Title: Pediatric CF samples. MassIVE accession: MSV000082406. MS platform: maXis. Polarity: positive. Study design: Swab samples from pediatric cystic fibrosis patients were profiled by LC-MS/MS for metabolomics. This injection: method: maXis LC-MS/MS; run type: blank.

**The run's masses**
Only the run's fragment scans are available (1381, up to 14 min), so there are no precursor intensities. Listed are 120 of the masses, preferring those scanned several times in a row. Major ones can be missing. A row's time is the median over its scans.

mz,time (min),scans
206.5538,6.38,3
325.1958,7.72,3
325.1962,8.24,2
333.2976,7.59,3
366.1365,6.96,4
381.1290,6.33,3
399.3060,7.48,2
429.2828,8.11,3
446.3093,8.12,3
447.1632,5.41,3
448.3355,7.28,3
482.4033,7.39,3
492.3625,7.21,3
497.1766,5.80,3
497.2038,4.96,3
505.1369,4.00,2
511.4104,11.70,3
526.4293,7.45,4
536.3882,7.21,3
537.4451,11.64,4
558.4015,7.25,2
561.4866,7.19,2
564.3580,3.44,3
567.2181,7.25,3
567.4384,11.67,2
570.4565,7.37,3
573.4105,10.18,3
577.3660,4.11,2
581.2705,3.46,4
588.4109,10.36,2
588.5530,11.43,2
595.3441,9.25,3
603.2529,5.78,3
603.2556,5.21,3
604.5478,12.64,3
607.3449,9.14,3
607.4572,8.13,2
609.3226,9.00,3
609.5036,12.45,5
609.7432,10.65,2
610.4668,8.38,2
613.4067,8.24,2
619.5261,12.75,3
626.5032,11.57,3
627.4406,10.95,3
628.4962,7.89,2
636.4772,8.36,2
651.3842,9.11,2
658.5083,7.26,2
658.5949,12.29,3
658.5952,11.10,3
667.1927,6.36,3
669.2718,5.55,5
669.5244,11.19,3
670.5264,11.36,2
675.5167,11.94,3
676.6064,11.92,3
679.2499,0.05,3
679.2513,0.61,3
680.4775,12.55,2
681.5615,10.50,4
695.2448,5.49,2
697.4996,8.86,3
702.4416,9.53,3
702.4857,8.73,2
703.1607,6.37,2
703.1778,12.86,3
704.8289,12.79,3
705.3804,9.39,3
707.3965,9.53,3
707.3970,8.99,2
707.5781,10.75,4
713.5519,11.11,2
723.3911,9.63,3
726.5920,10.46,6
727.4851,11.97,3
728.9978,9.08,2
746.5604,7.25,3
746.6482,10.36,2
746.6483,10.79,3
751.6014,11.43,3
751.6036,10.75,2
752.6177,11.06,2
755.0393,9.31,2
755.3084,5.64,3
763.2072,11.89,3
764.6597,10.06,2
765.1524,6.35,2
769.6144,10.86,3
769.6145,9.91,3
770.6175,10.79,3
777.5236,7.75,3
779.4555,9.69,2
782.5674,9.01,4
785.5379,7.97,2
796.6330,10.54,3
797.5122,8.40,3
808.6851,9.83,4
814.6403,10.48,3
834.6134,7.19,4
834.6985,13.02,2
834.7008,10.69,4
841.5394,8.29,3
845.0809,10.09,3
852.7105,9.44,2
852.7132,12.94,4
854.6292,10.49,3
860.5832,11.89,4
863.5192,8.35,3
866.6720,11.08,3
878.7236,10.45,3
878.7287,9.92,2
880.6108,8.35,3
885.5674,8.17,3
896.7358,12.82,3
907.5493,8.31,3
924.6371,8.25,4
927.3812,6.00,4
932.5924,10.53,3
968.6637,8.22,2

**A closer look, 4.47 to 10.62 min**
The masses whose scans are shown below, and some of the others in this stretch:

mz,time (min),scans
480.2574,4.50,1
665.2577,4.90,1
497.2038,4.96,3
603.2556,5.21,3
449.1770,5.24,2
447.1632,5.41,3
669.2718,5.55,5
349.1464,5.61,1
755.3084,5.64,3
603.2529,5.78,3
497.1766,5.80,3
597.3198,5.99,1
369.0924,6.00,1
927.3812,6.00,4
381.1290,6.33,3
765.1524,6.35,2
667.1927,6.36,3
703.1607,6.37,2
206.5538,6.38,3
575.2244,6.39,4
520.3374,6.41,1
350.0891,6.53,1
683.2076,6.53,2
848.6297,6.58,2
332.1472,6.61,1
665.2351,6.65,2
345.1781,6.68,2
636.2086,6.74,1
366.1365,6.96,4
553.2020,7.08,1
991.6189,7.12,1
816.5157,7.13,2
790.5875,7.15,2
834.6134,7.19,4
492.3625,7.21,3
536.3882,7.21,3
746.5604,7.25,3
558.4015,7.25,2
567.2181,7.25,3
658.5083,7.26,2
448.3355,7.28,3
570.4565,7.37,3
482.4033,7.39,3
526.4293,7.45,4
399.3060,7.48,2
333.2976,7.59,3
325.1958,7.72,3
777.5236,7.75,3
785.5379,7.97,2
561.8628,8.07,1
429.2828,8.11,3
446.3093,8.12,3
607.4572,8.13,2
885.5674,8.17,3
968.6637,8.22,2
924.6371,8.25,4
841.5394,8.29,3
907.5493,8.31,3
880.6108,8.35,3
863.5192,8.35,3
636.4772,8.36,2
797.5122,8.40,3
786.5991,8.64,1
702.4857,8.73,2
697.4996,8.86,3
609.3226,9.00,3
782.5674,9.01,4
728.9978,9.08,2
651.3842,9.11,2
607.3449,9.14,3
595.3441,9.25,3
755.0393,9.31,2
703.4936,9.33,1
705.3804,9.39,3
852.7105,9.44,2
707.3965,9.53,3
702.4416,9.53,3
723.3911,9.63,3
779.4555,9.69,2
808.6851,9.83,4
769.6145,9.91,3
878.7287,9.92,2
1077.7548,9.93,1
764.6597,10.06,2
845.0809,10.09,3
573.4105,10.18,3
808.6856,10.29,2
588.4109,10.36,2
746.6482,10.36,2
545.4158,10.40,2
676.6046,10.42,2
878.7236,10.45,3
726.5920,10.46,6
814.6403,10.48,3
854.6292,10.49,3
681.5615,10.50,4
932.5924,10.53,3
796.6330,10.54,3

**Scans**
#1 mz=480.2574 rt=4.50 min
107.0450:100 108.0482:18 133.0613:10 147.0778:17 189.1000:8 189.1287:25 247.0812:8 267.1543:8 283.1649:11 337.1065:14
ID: Composition C25H38NO8+; not identified further. Some main peaks are unassigned, so the spectrum may be mixed.

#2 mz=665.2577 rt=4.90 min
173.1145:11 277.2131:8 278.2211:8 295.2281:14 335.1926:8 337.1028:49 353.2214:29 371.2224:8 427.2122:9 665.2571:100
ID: Ion formula probably C34H42NaO12+. Another ion of the same compound would help confirm this.
Assigned peaks: 665.2571 precursor; 427.2122 C25H31O6+; 371.2224 C23H31O4+; 337.1028 C18H18NaO5+; 277.2131 C16H30NaO2+

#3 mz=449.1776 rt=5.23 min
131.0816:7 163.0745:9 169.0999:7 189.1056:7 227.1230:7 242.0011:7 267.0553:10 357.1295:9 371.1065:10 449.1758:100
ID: Ion formula probably C21H30NaO9+. A better scan would help confirm this.

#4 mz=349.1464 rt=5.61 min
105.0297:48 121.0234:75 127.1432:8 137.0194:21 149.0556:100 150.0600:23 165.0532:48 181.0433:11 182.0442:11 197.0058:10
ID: Ion formula probably C18H22NO6+. What was isolated is the M+1 isotope of that ion.

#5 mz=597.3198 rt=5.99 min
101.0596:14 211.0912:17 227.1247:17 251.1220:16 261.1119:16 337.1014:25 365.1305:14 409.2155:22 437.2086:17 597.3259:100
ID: Ion formula probably C29H50NaO11+. A better scan would help confirm this.

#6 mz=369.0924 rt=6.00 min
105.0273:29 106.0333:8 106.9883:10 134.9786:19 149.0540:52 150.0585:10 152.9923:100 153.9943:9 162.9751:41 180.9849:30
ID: Ion formula probably C18H18NaO7+. A better scan would help confirm this. Some main peaks are unassigned, so the spectrum may be mixed.

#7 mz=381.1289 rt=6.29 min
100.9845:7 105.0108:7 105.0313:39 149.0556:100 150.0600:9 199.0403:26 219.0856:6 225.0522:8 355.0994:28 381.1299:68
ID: Ion formula probably C20H22NaO6+.

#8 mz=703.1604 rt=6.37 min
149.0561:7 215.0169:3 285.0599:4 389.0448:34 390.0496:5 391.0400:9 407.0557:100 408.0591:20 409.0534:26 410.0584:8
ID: Formula candidates: C34H32NaO15+ 0.31.

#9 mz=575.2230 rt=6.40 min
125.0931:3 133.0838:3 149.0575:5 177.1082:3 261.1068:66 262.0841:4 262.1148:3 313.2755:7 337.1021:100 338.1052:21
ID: Ion formula probably C31H36NaO9+.
Assigned peaks: 337.1021 C18H18NaO5+; 149.0575 C7H10NaO2+

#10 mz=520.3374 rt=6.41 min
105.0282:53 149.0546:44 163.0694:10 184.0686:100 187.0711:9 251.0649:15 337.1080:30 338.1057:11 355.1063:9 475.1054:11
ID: Composition C26H51NO7P+; not identified further. A better scan would help confirm this. Some main peaks are unassigned, so the spectrum may be mixed.

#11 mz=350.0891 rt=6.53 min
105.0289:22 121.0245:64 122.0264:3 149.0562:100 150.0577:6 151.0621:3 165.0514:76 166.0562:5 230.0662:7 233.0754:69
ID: Not annotated.

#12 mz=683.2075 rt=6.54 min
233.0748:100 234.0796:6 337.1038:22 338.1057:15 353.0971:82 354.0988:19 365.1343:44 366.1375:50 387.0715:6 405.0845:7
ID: Ion formula probably C36H36NaO12+. Another ion of the same compound would help confirm this.
Assigned peaks: 387.0715 C19H15O9+; 365.1343 C20H22NaO5+; 353.0971 C18H18NaO6+; 337.1038 C18H18NaO5+

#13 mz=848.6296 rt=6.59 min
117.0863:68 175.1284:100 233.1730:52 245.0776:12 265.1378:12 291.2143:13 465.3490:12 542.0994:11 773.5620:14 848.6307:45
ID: Ion formula probably C42H90NO15+. A better scan would help confirm this. Some main peaks are unassigned, so the spectrum may be mixed.

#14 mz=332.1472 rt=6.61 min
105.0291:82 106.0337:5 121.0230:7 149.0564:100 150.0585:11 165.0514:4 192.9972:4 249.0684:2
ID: Ion formula probably C18H22NO5+. A better scan would help confirm this. Some main peaks are unassigned, so the spectrum may be mixed.

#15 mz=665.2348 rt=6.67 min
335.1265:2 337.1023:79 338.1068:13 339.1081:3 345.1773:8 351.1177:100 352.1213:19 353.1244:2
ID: Formula candidates: C25H42N2NaO17+ 0.12.

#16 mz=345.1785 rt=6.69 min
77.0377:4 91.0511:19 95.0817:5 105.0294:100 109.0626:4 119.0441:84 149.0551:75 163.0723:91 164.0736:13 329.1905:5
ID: Ion formula probably C15H31NaO5P+. Another ion of the same compound would help confirm this. Some main peaks are unassigned, so the spectrum may be mixed.

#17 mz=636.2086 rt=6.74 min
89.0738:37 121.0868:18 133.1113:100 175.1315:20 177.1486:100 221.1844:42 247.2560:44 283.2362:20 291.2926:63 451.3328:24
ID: No confident match or formula.

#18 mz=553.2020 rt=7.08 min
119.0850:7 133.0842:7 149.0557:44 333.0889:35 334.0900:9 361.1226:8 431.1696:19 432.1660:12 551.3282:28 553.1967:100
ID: Fragments with one fitting formula: 119.0850 C9H11+.

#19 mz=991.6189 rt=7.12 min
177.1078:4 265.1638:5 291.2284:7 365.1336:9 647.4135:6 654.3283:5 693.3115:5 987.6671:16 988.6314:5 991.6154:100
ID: Ion formula probably C49H92NaO18+. Another ion of the same compound would help confirm this.

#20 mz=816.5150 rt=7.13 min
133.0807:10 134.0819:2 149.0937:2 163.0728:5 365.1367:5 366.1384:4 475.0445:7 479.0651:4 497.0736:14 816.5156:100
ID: Ion formula probably C46H75NO9P+. A better scan would help confirm this.

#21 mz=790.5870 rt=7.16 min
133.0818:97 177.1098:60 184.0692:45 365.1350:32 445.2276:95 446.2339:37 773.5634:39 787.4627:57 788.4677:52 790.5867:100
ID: Ion formula probably C39H84NO14+. A better scan would help confirm this. Some main peaks are unassigned, so the spectrum may be mixed.

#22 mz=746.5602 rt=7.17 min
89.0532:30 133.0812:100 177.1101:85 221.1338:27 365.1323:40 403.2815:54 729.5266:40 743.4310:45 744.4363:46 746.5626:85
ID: Ion formula probably C37H80NO13+. A better scan would help confirm this. Some main peaks are unassigned, so the spectrum may be mixed.

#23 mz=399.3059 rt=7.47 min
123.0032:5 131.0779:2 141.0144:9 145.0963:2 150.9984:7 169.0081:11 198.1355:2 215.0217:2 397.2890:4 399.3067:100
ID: Fragments with one fitting formula: 145.0963 C6H13N2O2+.

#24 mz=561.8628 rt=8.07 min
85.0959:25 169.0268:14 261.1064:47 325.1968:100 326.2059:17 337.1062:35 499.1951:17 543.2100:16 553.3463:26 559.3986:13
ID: Unknown.

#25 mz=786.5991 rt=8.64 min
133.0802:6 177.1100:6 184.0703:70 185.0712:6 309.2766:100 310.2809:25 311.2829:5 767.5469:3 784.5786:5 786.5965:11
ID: Composition C44H85NO8P+; not identified further. Class: Glycerophospholipids. A better scan would help confirm this.
Assigned peaks: 786.5965 precursor; 309.2766 C20H37O2+

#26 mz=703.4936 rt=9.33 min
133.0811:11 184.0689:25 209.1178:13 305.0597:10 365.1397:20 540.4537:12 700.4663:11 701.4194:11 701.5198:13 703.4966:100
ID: Ion formula probably C36H72NaO11+. Another ion of the same compound would help confirm this.

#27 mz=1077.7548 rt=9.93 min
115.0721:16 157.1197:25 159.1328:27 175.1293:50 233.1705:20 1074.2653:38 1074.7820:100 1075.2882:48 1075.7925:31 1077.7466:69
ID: Unassigned.

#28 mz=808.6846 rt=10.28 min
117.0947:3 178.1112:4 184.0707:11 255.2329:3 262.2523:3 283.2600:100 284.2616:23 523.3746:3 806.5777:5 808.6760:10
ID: Ion formula probably C45H94NO10+. A better scan would help confirm this. Some main peaks are unassigned, so the spectrum may be mixed.

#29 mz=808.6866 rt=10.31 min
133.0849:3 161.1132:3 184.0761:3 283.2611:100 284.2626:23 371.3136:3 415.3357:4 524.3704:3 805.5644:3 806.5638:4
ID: [M+NH4]+ of C45H90O10; a weak lead is CCCCCCCCCCCCCCCC(=O)OCCOCCOCCOCCOCCOCCOCCOCCOCCCCCCCCCCCCC or something close to it. A better scan would help confirm this.
Assigned peaks: 283.2611 C18H35O2+

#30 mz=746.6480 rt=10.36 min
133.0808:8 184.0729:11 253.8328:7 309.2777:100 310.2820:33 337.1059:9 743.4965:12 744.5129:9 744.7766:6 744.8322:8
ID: Ion formula probably C43H88NO8+. Another ion of the same compound would help confirm this.
Assigned peaks: 309.2777 C20H37O2+

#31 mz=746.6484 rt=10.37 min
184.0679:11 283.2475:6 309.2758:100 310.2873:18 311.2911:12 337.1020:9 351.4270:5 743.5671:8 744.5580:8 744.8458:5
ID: Ion formula probably C43H88NO8+. Another ion of the same compound would help confirm this.

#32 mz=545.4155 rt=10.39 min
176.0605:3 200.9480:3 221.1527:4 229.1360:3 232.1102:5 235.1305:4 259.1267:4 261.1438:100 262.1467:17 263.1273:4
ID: Ion formula probably C32H58NaO5+. A better scan would help confirm this.

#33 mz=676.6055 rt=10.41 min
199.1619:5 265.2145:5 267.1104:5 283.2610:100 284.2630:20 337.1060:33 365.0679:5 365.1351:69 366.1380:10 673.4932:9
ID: [M+NH4]+ of C39H78O7; a weak lead is CCCCCCCCCCCCCCCC(=O)OCCOCCOCCOCCOCCOCCCCCCCCCCCCC or something close to it.

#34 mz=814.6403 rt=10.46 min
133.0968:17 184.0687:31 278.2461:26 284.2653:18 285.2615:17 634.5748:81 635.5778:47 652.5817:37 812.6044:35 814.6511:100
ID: Ion formula probably C46H88NO10+. A better scan would help confirm this.

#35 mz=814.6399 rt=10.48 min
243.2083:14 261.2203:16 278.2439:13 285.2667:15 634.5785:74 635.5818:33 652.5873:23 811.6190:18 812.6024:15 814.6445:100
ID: Mass differences fit C6H10O5 to 652.5873, C6H12O6 to 634.5785.

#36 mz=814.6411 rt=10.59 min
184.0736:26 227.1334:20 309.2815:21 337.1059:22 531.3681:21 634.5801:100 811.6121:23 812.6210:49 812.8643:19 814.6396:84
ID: Ion formula probably C46H88NO10+. A better scan would help confirm this.

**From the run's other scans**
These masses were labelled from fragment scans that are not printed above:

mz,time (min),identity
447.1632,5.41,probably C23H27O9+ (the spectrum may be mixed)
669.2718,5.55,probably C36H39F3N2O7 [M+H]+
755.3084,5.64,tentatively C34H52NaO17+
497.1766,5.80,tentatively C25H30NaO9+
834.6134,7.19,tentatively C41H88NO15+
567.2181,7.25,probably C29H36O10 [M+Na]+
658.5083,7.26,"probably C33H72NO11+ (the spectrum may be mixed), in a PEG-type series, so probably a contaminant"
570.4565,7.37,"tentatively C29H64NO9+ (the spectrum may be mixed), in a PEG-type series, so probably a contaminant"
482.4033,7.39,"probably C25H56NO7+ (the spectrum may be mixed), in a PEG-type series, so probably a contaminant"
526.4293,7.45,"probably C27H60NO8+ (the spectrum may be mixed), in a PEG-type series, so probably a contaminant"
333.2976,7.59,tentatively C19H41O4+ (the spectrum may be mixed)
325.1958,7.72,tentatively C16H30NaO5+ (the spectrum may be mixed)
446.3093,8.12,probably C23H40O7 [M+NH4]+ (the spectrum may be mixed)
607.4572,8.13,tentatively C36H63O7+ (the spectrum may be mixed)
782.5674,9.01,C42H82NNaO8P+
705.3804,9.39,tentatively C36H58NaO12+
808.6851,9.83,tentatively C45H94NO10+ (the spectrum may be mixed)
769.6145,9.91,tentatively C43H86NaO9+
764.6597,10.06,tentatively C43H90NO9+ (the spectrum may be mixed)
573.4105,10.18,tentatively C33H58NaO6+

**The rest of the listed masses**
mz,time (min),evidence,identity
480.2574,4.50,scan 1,probably C25H38NO8+ (the spectrum may be mixed)
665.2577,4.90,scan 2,tentatively C34H42NaO12+
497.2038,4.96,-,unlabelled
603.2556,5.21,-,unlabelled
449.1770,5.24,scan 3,tentatively C21H30NaO9+
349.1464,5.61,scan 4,perhaps an isotope peak of C18H22NO6+
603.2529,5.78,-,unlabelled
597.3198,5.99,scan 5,tentatively C29H50NaO11+
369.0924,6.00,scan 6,tentatively C18H18NaO7+ (the spectrum may be mixed)
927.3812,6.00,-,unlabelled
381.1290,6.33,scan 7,tentatively C20H22NaO6+
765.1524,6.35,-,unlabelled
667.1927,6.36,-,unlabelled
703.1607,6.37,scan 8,unlabelled
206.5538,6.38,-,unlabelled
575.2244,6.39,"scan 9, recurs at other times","tentatively C31H36NaO9+ (perhaps background, or a peak's tail)"
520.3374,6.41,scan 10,probably C26H51NO7P+ (the spectrum may be mixed)
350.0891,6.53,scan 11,unlabelled
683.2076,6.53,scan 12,tentatively C36H36NaO12+
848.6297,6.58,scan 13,tentatively C42H90NO15+ (the spectrum may be mixed)
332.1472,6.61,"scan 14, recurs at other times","tentatively C18H22NO5+ (the spectrum may be mixed) (perhaps background, or a peak's tail)"
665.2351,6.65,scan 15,unlabelled
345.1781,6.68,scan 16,tentatively C15H31NaO5P+ (the spectrum may be mixed)
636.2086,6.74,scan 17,unlabelled
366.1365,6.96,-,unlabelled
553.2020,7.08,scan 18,unlabelled
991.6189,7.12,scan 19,tentatively C49H92NaO18+
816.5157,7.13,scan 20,tentatively C46H75NO9P+
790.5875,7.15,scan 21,tentatively C39H84NO14+ (the spectrum may be mixed)
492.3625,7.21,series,"probably an ethoxylated polymer, one of a series 44.026 Da apart in neutral mass"
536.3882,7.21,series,"probably an ethoxylated polymer, one of a series 44.026 Da apart in neutral mass"
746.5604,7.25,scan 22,tentatively C37H80NO13+ (the spectrum may be mixed)
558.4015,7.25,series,"probably an ethoxylated polymer, one of a series 44.026 Da apart in neutral mass"
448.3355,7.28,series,"probably an ethoxylated polymer, one of a series 44.026 Da apart in neutral mass"
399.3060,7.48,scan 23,unlabelled
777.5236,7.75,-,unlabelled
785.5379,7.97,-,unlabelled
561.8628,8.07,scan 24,unlabelled
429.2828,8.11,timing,probably [M+H]+ of the molecule that gives 446.3093 (C23H40O7)
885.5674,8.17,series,"probably an ethoxylated polymer, one of a series 44.026 Da apart in neutral mass"
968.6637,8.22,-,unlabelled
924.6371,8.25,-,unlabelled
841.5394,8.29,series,"probably an ethoxylated polymer, one of a series 44.026 Da apart in neutral mass"
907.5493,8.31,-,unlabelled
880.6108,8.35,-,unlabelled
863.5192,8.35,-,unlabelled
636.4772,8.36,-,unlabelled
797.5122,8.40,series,"probably an ethoxylated polymer, one of a series 44.026 Da apart in neutral mass"
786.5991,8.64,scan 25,probably C44H85NO8P+
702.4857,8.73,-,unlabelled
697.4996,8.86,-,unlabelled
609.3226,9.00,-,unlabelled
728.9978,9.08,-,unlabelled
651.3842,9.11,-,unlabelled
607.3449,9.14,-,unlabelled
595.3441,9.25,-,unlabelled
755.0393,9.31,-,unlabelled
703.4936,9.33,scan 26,tentatively C36H72NaO11+
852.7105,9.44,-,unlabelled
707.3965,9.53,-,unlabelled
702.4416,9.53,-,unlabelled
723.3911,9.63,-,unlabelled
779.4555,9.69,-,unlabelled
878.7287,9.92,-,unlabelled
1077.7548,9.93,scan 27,unlabelled
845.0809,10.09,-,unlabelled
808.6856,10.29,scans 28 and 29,"tentatively CCCCCCCCCCCCCCCC(=O)OCCOCCOCCOCCOCCOCCOCCOCCOCCCCCCCCCCCCC or an isomer, C45H90O10 [M+NH4]+, usually a lab contaminant"
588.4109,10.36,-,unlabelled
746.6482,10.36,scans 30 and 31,tentatively C43H88NO8+
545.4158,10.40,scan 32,tentatively C32H58NaO5+
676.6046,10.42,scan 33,"tentatively CCCCCCCCCCCCCCCC(=O)OCCOCCOCCOCCOCCOCCCCCCCCCCCCC or an isomer, C39H78O7 [M+NH4]+, usually a lab contaminant"
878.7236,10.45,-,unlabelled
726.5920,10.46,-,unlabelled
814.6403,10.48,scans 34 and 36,tentatively C46H88NO10+
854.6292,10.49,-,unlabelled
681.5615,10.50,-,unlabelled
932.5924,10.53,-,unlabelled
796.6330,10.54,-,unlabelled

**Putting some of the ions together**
- At 8.12 min, 2 masses probably come from one molecule, C23H40O7: 446.3093 [M+NH4]+ and 429.2828 [M+H]+.